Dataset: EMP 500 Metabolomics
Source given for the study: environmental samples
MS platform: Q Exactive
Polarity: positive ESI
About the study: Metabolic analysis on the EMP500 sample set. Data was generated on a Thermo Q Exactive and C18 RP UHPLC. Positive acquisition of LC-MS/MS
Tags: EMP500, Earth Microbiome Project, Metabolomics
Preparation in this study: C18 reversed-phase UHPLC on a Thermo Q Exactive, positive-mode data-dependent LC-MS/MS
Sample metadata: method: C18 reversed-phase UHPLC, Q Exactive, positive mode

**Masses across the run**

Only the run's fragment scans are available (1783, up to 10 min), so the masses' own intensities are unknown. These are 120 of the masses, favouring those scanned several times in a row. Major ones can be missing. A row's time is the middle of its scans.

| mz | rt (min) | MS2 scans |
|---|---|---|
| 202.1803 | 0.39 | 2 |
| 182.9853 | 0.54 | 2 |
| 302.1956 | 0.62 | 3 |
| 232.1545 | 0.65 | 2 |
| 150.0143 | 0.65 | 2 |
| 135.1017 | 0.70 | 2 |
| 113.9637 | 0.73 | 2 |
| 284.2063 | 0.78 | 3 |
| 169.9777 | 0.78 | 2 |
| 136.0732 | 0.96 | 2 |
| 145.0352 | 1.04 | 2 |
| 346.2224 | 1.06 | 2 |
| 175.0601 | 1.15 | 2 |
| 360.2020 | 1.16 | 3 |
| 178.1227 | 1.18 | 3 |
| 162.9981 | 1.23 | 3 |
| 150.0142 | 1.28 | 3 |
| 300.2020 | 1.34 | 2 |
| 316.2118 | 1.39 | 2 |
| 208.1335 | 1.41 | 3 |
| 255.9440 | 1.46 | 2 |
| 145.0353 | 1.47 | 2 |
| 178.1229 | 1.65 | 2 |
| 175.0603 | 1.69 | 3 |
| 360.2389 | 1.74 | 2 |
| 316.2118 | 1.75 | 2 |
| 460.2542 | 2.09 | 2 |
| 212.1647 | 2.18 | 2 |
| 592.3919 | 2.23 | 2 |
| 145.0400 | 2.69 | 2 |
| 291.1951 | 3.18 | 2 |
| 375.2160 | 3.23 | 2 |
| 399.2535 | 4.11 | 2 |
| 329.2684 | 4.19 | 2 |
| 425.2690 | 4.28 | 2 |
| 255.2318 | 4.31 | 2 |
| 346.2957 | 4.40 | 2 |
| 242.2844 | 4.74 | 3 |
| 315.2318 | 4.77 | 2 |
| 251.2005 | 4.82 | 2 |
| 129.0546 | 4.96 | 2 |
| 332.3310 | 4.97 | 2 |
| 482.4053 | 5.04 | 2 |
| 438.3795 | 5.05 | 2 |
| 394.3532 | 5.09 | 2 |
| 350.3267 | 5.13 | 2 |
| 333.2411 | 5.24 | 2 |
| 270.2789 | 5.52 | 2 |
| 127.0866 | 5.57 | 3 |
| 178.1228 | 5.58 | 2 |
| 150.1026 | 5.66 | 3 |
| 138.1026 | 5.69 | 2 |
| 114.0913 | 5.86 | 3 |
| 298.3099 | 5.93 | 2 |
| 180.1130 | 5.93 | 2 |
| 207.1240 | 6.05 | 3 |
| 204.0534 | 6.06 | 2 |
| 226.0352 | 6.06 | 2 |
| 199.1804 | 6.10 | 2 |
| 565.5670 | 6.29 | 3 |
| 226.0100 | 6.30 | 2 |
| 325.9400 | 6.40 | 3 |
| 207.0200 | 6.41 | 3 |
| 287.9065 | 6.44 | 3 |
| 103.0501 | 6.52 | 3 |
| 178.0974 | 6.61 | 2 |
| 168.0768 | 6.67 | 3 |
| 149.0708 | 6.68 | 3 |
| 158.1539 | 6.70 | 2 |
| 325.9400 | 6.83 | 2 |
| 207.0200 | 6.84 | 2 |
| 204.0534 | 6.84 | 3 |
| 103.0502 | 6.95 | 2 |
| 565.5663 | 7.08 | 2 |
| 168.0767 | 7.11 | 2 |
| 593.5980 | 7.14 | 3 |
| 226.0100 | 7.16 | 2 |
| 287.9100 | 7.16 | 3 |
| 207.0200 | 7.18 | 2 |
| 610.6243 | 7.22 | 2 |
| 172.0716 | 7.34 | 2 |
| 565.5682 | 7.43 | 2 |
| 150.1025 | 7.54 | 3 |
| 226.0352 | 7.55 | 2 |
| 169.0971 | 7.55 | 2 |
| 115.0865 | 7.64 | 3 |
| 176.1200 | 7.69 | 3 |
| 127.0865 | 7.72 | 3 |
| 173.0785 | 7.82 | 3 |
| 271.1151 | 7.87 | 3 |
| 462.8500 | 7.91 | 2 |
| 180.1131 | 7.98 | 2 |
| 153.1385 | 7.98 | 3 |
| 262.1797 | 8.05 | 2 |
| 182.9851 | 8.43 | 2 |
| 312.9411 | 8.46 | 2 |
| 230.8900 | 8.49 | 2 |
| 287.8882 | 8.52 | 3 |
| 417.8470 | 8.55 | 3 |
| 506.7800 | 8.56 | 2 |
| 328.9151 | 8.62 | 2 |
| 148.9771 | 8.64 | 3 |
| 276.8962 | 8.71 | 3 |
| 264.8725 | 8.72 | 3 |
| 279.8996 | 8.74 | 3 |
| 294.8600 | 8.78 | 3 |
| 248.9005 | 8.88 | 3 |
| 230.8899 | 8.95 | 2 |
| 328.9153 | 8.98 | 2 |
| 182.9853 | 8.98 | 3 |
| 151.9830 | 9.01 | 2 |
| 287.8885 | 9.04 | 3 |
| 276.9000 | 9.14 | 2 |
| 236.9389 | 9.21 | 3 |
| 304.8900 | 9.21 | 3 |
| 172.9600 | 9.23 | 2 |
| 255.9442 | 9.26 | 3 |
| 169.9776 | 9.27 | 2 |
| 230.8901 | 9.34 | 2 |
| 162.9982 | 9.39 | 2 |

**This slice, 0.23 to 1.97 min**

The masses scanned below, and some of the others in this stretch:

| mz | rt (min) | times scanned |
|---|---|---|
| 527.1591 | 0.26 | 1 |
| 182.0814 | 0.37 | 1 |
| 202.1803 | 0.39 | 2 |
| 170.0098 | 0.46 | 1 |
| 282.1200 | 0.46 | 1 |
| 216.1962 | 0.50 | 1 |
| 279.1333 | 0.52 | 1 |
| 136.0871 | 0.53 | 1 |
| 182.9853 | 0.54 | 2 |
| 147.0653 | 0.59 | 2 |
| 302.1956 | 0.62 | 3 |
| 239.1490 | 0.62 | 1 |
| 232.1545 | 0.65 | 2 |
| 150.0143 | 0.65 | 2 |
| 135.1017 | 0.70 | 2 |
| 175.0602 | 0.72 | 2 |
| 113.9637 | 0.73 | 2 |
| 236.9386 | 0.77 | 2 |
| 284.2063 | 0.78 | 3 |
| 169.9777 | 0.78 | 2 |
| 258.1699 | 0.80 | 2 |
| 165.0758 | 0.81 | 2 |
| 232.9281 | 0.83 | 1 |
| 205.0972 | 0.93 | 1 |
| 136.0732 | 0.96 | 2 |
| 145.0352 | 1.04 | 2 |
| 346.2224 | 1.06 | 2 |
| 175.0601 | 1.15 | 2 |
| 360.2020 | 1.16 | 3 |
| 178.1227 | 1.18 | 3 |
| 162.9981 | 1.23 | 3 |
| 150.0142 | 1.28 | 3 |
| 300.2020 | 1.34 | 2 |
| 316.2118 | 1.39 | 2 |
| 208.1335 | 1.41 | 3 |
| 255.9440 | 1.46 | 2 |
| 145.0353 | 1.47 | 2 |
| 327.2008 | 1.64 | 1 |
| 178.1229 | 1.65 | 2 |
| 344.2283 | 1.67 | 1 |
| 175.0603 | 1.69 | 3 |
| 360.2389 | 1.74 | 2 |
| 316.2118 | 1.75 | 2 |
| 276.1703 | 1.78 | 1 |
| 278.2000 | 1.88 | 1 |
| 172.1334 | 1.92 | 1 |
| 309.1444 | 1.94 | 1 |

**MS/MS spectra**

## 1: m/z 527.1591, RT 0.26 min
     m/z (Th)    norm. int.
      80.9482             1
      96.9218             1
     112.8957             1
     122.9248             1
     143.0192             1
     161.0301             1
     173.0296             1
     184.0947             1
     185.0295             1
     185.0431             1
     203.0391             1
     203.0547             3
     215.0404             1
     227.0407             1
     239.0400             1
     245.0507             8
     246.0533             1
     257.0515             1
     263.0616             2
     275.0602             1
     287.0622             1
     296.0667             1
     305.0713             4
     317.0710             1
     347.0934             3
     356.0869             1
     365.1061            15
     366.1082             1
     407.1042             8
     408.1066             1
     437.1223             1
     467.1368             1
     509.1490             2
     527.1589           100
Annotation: Likely formula C18H32O16 ([M+Na]+, ion C18H32NaO16+).
Structure candidates for C18H32O16 [M+Na]+, most likely first:
Melezitose, OCC1OC(OC2C(O)C(CO)OC2(CO)OC2OC(CO)C(O)C(O)C2O)C(O)C(O)C1O, p=0.11
OCC1OC(O)(COC2(COC3(CO)OC(CO)C(O)C3O)OC(CO)C(O)C2O)C(O)C1O, p=0.07
OCC(O)C1OC(OC(CO)C2OC(OCC(O)C3OC(O)C(O)C3O)C(O)C2O)C(O)C1O, p=0.06
none of these, p=0.76
Peaks:
527.1589: C18H32NaO16+ (precursor)
509.1490: C18H30NaO15+ loss of H2O
467.1368: C16H28NaO14+ loss of C2H4O2
407.1042: C12H23O15+
365.1061: C12H22NaO11+
347.0934: C12H20NaO10+
317.0710: C9H17O12+
305.0713: C8H17O12+
287.0622: C8H15O11+
275.0602: C7H15O11+
263.0616: C6H15O11+
257.0515: C7H13O10+
245.0507: C6H13O10+
239.0400: C7H11O9+
227.0407: C6H11O9+
215.0404: C5H11O9+
203.0547: C8H11O6+
185.0295: C4H9O8+

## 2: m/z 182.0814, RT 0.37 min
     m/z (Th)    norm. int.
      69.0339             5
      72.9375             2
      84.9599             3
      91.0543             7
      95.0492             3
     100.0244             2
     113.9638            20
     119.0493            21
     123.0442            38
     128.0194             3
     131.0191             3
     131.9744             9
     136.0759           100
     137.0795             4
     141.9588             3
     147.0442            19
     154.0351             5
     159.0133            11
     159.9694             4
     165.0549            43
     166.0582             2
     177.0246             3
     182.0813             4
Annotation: Tentative: Tyrosine (C9H11NO3, [M+H]+), NC(Cc1ccc(O)cc1)C(=O)O, or a close isomer.
Peaks:
182.0813: C9H12NO3+ (precursor)
165.0549: C9H9O3+ loss of NH3
147.0442: C9H7O2+ loss of H2O + NH3
136.0759: C8H10NO+ loss of CH2O2
123.0442: C7H7O2+ loss of C2H5NO
119.0493: C8H7O+ loss of CH5NO2
95.0492: C6H7O+ loss of C3H5NO2
91.0543: C7H7+ loss of C2H5NO3

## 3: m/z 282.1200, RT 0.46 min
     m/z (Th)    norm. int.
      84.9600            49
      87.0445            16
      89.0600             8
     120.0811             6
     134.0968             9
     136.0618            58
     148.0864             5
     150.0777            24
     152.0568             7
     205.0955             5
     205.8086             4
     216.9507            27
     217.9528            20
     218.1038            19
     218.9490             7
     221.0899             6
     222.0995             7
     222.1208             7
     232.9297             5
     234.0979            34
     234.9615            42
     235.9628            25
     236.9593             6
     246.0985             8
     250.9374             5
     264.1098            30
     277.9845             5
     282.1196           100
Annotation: Likely formula C11H15N5O4 ([M+H]+, ion C11H16N5O4+).
Peaks:
282.1196: C11H16N5O4+ (precursor)
264.1098: C11H14N5O3+ loss of H2O
246.0985: C11H12N5O2+ loss of 2 H2O
234.0979: C10H12N5O2+ loss of CH4O2
222.0995: C9H12N5O2+ loss of C2H4O2
221.0899: C9H11N5O2+•
218.1038: C10H12N5O+ loss of CH2O2 + H2O
152.0568: C5H6N5O+
150.0777: C6H8N5+
148.0864: C8H10N3+
136.0618: C5H6N5+
134.0968: C9H12N+
120.0811: C8H10N+
89.0600: C4H9O2+
87.0445: C4H7O2+

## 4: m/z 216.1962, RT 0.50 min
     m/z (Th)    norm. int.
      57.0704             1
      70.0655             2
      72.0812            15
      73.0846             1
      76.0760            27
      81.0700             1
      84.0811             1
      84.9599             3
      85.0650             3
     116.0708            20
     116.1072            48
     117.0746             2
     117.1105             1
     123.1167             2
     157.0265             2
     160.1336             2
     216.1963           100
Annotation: Likely formula C12H25NO2 ([M+H]+, ion C12H26NO2+).
Peaks:
216.1963: C12H26NO2+ (precursor)
123.1167: C9H15+
116.1072: C6H14NO+
116.0708: C5H10NO2+
85.0650: C5H9O+
76.0760: C3H10NO+
72.0812: C4H10N+
70.0655: C4H8N+

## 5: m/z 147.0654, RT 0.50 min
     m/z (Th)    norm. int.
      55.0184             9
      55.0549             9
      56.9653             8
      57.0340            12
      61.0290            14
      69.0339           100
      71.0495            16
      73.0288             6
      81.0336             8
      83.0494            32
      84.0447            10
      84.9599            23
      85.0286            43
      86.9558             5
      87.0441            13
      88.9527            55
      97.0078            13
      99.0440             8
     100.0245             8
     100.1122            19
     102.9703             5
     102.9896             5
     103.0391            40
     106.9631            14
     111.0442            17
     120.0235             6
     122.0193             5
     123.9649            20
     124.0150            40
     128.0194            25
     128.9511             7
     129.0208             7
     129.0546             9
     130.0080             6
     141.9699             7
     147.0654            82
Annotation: Ion formula C6H11O4+; adduct and structure open.
Peaks:
147.0654: C6H11O4+ (precursor)
129.0546: C6H9O3+ loss of H2O
111.0442: C6H7O2+ loss of 2 H2O
103.0391: C4H7O3+ loss of C2H4O
99.0440: C5H7O2+ loss of CH4O2
87.0441: C4H7O2+ loss of C2H4O2
85.0286: C4H5O2+ loss of C2H6O2
83.0494: C5H7O+ loss of CH2O2 + H2O
81.0336: C5H5O+
73.0288: C3H5O2+ loss of C3H6O2
71.0495: C4H7O+ loss of C2H4O3
69.0339: C4H5O+ loss of C2H6O3
61.0290: C2H5O2+ loss of C4H6O2
57.0340: C3H5O+ loss of C3H6O3
55.0549: C4H7+ loss of C2H4O4
55.0184: C3H3O+ loss of C3H8O3

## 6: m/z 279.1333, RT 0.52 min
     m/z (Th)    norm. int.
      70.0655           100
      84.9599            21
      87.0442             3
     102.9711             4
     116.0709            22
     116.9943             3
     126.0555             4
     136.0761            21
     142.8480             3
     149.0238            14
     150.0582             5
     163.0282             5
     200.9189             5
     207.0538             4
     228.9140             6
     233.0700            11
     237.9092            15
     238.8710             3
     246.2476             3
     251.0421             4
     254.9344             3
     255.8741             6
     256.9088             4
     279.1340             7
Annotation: Likely formula C14H18N2O4 ([M+H]+, ion C14H19N2O4+). Likely class: Carboxylic acids and derivatives.
Peaks:
279.1340: C14H19N2O4+ (precursor)
233.0700: C12H11NO4+•
149.0238: C8H5O3+
136.0761: C8H10NO+
116.0709: C5H10NO2+
70.0655: C4H8N+

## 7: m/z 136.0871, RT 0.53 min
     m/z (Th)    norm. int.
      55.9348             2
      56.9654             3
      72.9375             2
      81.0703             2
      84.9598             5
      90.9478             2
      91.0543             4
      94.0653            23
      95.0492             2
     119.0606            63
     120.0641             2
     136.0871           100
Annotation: Best ion formula, uncertain: C7H10N3+. The call may need more than this one scan.
Structure candidates for C7H9N3 [M+H]+, most likely first:
2-phenylguanidine, NC(N)=Nc1ccccc1, p=0.10
4-aminobenzenecarboximidamide, N=C(N)c1ccc(N)cc1, p=0.08
none of these, p=0.82
Peaks:
136.0871: C7H10N3+ (precursor)
119.0606: C7H7N2+ loss of NH3
94.0653: C6H8N+ loss of CH2N2

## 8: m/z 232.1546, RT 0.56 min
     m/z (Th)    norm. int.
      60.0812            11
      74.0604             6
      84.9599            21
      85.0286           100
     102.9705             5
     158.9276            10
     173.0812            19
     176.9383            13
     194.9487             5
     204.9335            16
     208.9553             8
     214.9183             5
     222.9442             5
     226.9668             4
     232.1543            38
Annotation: CAR 4:0, C11H21NO4, [M+H]+; acylcarnitine by its class-specific fragments.
Peaks:
232.1543: C11H22NO4+ (precursor)
173.0812: C8H13O4+ loss of C3H9N
85.0286: C4H5O2+
74.0604: C3H8NO+
60.0812: C3H10N+

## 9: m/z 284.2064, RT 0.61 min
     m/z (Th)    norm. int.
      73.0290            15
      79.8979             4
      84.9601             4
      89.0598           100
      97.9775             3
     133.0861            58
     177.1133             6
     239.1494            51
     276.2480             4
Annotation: Likely formula C12H26O6 ([M+NH4]+, ion C12H30NO6+).
Structure candidates for C12H26O6 [M+NH4]+, most likely first:
3,6,9,12,15-Pentaoxaheptadecan-1-ol, CCOCCOCCOCCOCCOCCO, p=0.54
none of these, p=0.46
Peaks:
239.1494: C10H23O6+ loss of C2H7N
133.0861: C6H13O3+
89.0598: C4H9O2+
73.0290: C3H5O2+

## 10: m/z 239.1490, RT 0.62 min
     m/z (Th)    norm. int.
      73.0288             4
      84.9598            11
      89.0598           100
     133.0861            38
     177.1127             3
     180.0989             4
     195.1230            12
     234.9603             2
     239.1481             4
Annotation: Ion formula C10H23O6+; adduct and structure open. Likely class: Organooxygen compounds. May be an in-source fragment.
Peaks:
239.1481: C10H23O6+ (precursor)
195.1230: C8H19O5+ loss of C2H4O
133.0861: C6H13O3+
89.0598: C4H9O2+
73.0288: C3H5O2+

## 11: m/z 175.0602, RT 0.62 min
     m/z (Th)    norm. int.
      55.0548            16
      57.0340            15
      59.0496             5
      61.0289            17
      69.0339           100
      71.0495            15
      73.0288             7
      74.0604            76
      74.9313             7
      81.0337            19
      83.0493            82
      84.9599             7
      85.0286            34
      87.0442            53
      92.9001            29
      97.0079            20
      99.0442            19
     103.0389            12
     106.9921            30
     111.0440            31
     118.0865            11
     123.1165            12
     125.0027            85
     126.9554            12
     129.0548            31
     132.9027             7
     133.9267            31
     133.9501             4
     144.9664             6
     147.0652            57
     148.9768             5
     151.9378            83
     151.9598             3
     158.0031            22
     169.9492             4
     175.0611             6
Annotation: Ion formula C7H11O5+; adduct and structure open.
Structure candidates, most likely first:
O=COC1COC2C(O)COC12 as [M+H]+, p=0.29
O=COC(CO)C1OCC(O)C1O as [M+H-H2O]+, p=0.06
[2-(3,4-dihydroxyoxolan-2-yl)-2-hydroxyethyl] formate, O=COCC(O)C1OCC(O)C1O as [M+H-H2O]+, p=0.03
none of these, p=0.62
Peaks:
175.0611: C7H11O5+ (precursor)
147.0652: C6H11O4+ loss of CO
129.0548: C6H9O3+ loss of CH2O2
111.0440: C6H7O2+ loss of CH2O2 + H2O
103.0389: C4H7O3+ loss of C3H4O2
99.0442: C5H7O2+ loss of C2H4O3
87.0442: C4H7O2+ loss of C3H4O3
85.0286: C4H5O2+ loss of C3H6O3
83.0493: C5H7O+ loss of C2H4O4
81.0337: C5H5O+ loss of C2H6O4
73.0288: C3H5O2+
71.0495: C4H7O+
69.0339: C4H5O+
61.0289: C2H5O2+
59.0496: C3H7O+
57.0340: C3H5O+
55.0548: C4H7+

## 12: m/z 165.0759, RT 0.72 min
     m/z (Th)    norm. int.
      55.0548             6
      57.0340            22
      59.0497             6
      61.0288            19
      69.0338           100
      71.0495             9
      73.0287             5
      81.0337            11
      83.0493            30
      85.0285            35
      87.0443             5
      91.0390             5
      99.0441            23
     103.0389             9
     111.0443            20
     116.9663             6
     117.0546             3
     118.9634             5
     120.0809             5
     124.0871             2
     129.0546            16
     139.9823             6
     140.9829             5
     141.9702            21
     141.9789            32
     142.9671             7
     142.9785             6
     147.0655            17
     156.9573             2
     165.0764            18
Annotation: Ion formula C6H13O5+; adduct and structure open. Likely class: Organooxygen compounds.
Peaks:
165.0764: C6H13O5+ (precursor)
147.0655: C6H11O4+ loss of H2O
129.0546: C6H9O3+ loss of 2 H2O
111.0443: C6H7O2+ loss of 3 H2O
103.0389: C4H7O3+ loss of C2H6O2
99.0441: C5H7O2+
91.0390: C3H7O3+ loss of C3H6O2
87.0443: C4H7O2+ loss of C2H6O3
85.0285: C4H5O2+
83.0493: C5H7O+
81.0337: C5H5O+
73.0287: C3H5O2+ loss of C3H8O3
71.0495: C4H7O+ loss of C2H6O4
69.0338: C4H5O+
61.0288: C2H5O2+
59.0497: C3H7O+
57.0340: C3H5O+
55.0548: C4H7+

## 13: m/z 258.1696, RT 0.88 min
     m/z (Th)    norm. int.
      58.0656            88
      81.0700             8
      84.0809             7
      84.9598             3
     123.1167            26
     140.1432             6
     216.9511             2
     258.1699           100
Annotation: Likely formula C13H23NO4 ([M+H]+, ion C13H24NO4+).
Structure candidates for C13H23NO4 [M+H]+, most likely first:
4-oxo-4-(2,2,6,6-tetramethylpiperidin-4-yl)oxybutanoic acid, CC1(C)CC(OC(=O)CCC(=O)O)CC(C)(C)N1, p=0.39
COC(=O)CC(=O)OC1CC(C)(C)NC(C)(C)C1, p=0.07
none of these, p=0.54
Peaks:
258.1699: C13H24NO4+ (precursor)
140.1432: C9H18N+
123.1167: C9H15+
84.0809: C5H10N+
81.0700: C6H9+
58.0656: C3H8N+

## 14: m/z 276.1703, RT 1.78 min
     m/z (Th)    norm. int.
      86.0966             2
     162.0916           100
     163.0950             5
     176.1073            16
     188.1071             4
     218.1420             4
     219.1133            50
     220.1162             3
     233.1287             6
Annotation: Level 2: Physostigmine | C15H21N3O2 | [M+H]+ | CN=C(O)Oc1ccc2c(c1)C1(C)CCN(C)C1N2C. Belongs to Indoles and derivatives.
Peaks:
233.1287: C13H17N2O2+ loss of C2H5N
219.1133: C12H15N2O2+ loss of C3H7N
188.1071: C12H14NO+ loss of C3H8N2O
176.1073: C11H14NO+
162.0916: C10H12NO+

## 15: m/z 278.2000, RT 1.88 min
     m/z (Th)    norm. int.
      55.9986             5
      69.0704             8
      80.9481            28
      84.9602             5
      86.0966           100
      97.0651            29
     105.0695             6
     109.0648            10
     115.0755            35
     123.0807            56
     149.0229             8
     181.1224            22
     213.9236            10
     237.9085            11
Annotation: Small ions: 86.0966 C5H12N+, 69.0704 C5H9+. Often a marker: 86.0966 (leucine or isoleucine immonium); isomers are possible.

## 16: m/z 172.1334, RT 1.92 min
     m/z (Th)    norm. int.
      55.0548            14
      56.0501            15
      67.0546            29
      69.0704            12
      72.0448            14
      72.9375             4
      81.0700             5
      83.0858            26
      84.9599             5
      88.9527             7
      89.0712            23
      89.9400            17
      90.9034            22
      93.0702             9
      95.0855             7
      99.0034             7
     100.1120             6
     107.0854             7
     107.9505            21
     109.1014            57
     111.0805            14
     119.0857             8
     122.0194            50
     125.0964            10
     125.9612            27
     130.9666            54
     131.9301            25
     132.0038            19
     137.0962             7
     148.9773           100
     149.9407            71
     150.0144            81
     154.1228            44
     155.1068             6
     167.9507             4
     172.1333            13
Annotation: Ion formula C9H18NO2+; adduct and structure open. Much of the strong signal is not assigned to this ion.

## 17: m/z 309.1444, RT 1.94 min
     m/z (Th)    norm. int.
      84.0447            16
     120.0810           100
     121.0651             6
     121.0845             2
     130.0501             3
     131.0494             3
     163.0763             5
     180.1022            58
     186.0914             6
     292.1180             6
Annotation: Likely formula C15H20N2O5 ([M+H]+, ion C15H21N2O5+). Likely class: Carboxylic acids and derivatives.
Structure candidates for C15H20N2O5 [M+H]+, most likely first:
COC(=O)C(Cc1ccccc1)NC(=O)CCC(N)C(=O)O (in silico), p=0.23
none of these, p=0.77
Peaks:
292.1180: C15H18NO5+ loss of NH3
186.0914: C12H12NO+
180.1022: C10H14NO2+
163.0763: C10H11O2+
121.0651: C8H9O+
120.0810: C8H10N+
84.0447: C4H6NO+

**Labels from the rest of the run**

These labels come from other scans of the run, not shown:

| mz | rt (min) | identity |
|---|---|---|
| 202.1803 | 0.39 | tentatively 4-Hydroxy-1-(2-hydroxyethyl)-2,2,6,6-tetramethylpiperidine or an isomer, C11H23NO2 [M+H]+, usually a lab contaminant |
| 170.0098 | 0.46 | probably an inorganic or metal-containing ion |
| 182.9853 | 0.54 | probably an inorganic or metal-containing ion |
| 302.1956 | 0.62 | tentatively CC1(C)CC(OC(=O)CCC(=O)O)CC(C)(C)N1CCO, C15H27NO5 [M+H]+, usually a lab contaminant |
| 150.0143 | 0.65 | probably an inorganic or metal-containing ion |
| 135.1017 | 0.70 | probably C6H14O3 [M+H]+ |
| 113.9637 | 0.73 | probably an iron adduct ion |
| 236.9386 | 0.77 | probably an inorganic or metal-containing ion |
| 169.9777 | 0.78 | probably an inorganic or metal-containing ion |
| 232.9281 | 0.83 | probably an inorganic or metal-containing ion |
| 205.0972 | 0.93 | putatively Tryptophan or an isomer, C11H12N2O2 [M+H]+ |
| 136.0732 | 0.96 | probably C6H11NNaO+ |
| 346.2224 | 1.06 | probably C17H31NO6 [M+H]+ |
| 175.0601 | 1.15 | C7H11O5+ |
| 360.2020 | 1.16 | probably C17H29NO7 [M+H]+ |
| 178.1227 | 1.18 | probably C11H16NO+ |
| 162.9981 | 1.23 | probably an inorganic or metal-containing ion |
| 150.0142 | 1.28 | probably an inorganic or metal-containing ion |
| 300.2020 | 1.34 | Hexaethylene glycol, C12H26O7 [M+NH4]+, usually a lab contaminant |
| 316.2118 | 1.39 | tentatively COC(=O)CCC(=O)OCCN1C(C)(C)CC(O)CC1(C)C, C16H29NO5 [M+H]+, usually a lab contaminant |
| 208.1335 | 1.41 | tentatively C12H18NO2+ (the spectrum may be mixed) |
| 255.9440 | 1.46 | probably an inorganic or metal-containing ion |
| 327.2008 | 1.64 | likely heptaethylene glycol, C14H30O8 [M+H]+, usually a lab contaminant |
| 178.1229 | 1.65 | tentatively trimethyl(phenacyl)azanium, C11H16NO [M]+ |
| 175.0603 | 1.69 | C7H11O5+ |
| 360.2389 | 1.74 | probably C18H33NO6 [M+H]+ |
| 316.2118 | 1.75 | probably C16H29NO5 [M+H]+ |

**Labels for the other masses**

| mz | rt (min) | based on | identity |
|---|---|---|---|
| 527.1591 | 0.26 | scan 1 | probably C18H32O16 [M+Na]+ |
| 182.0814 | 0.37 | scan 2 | tentatively Tyrosine or an isomer, C9H11NO3 [M+H]+ |
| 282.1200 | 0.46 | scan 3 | probably C11H15N5O4 [M+H]+ |
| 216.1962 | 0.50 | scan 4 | probably C12H25NO2 [M+H]+ |
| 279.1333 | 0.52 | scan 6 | probably C14H18N2O4 [M+H]+ |
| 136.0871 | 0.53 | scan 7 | tentatively C7H10N3+ |
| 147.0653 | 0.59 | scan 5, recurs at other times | C6H11O4+ (perhaps background, or a peak's tail) |
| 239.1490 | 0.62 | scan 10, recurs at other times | C10H23O6+ (perhaps background, or a peak's tail) |
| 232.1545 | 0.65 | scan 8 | CAR 4:0, C11H21NO4 [M+H]+ |
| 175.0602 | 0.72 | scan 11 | C7H11O5+ |
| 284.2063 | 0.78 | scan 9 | probably C12H26O6 [M+NH4]+ |
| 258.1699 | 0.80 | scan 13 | probably C13H23NO4 [M+H]+ |
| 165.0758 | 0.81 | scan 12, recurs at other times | C6H13O5+ (perhaps background, or a peak's tail) |
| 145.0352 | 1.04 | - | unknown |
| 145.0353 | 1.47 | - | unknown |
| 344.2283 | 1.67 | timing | probably [M+NH4]+ of the molecule that gives 327.2008 (likely heptaethylene glycol), usually a lab contaminant |
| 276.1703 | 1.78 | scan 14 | putatively Physostigmine, C15H21N3O2 [M+H]+ |
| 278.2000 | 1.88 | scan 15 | unknown |
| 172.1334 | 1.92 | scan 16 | probably C9H18NO2+ (the spectrum may be mixed) |
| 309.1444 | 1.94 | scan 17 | probably C15H20N2O5 [M+H]+ |

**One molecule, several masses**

- At 1.64 min, 2 masses probably come from one molecule, likely heptaethylene glycol (C14H30O8), usually a lab contaminant: 327.2008 [M+H]+ and 344.2283 [M+NH4]+.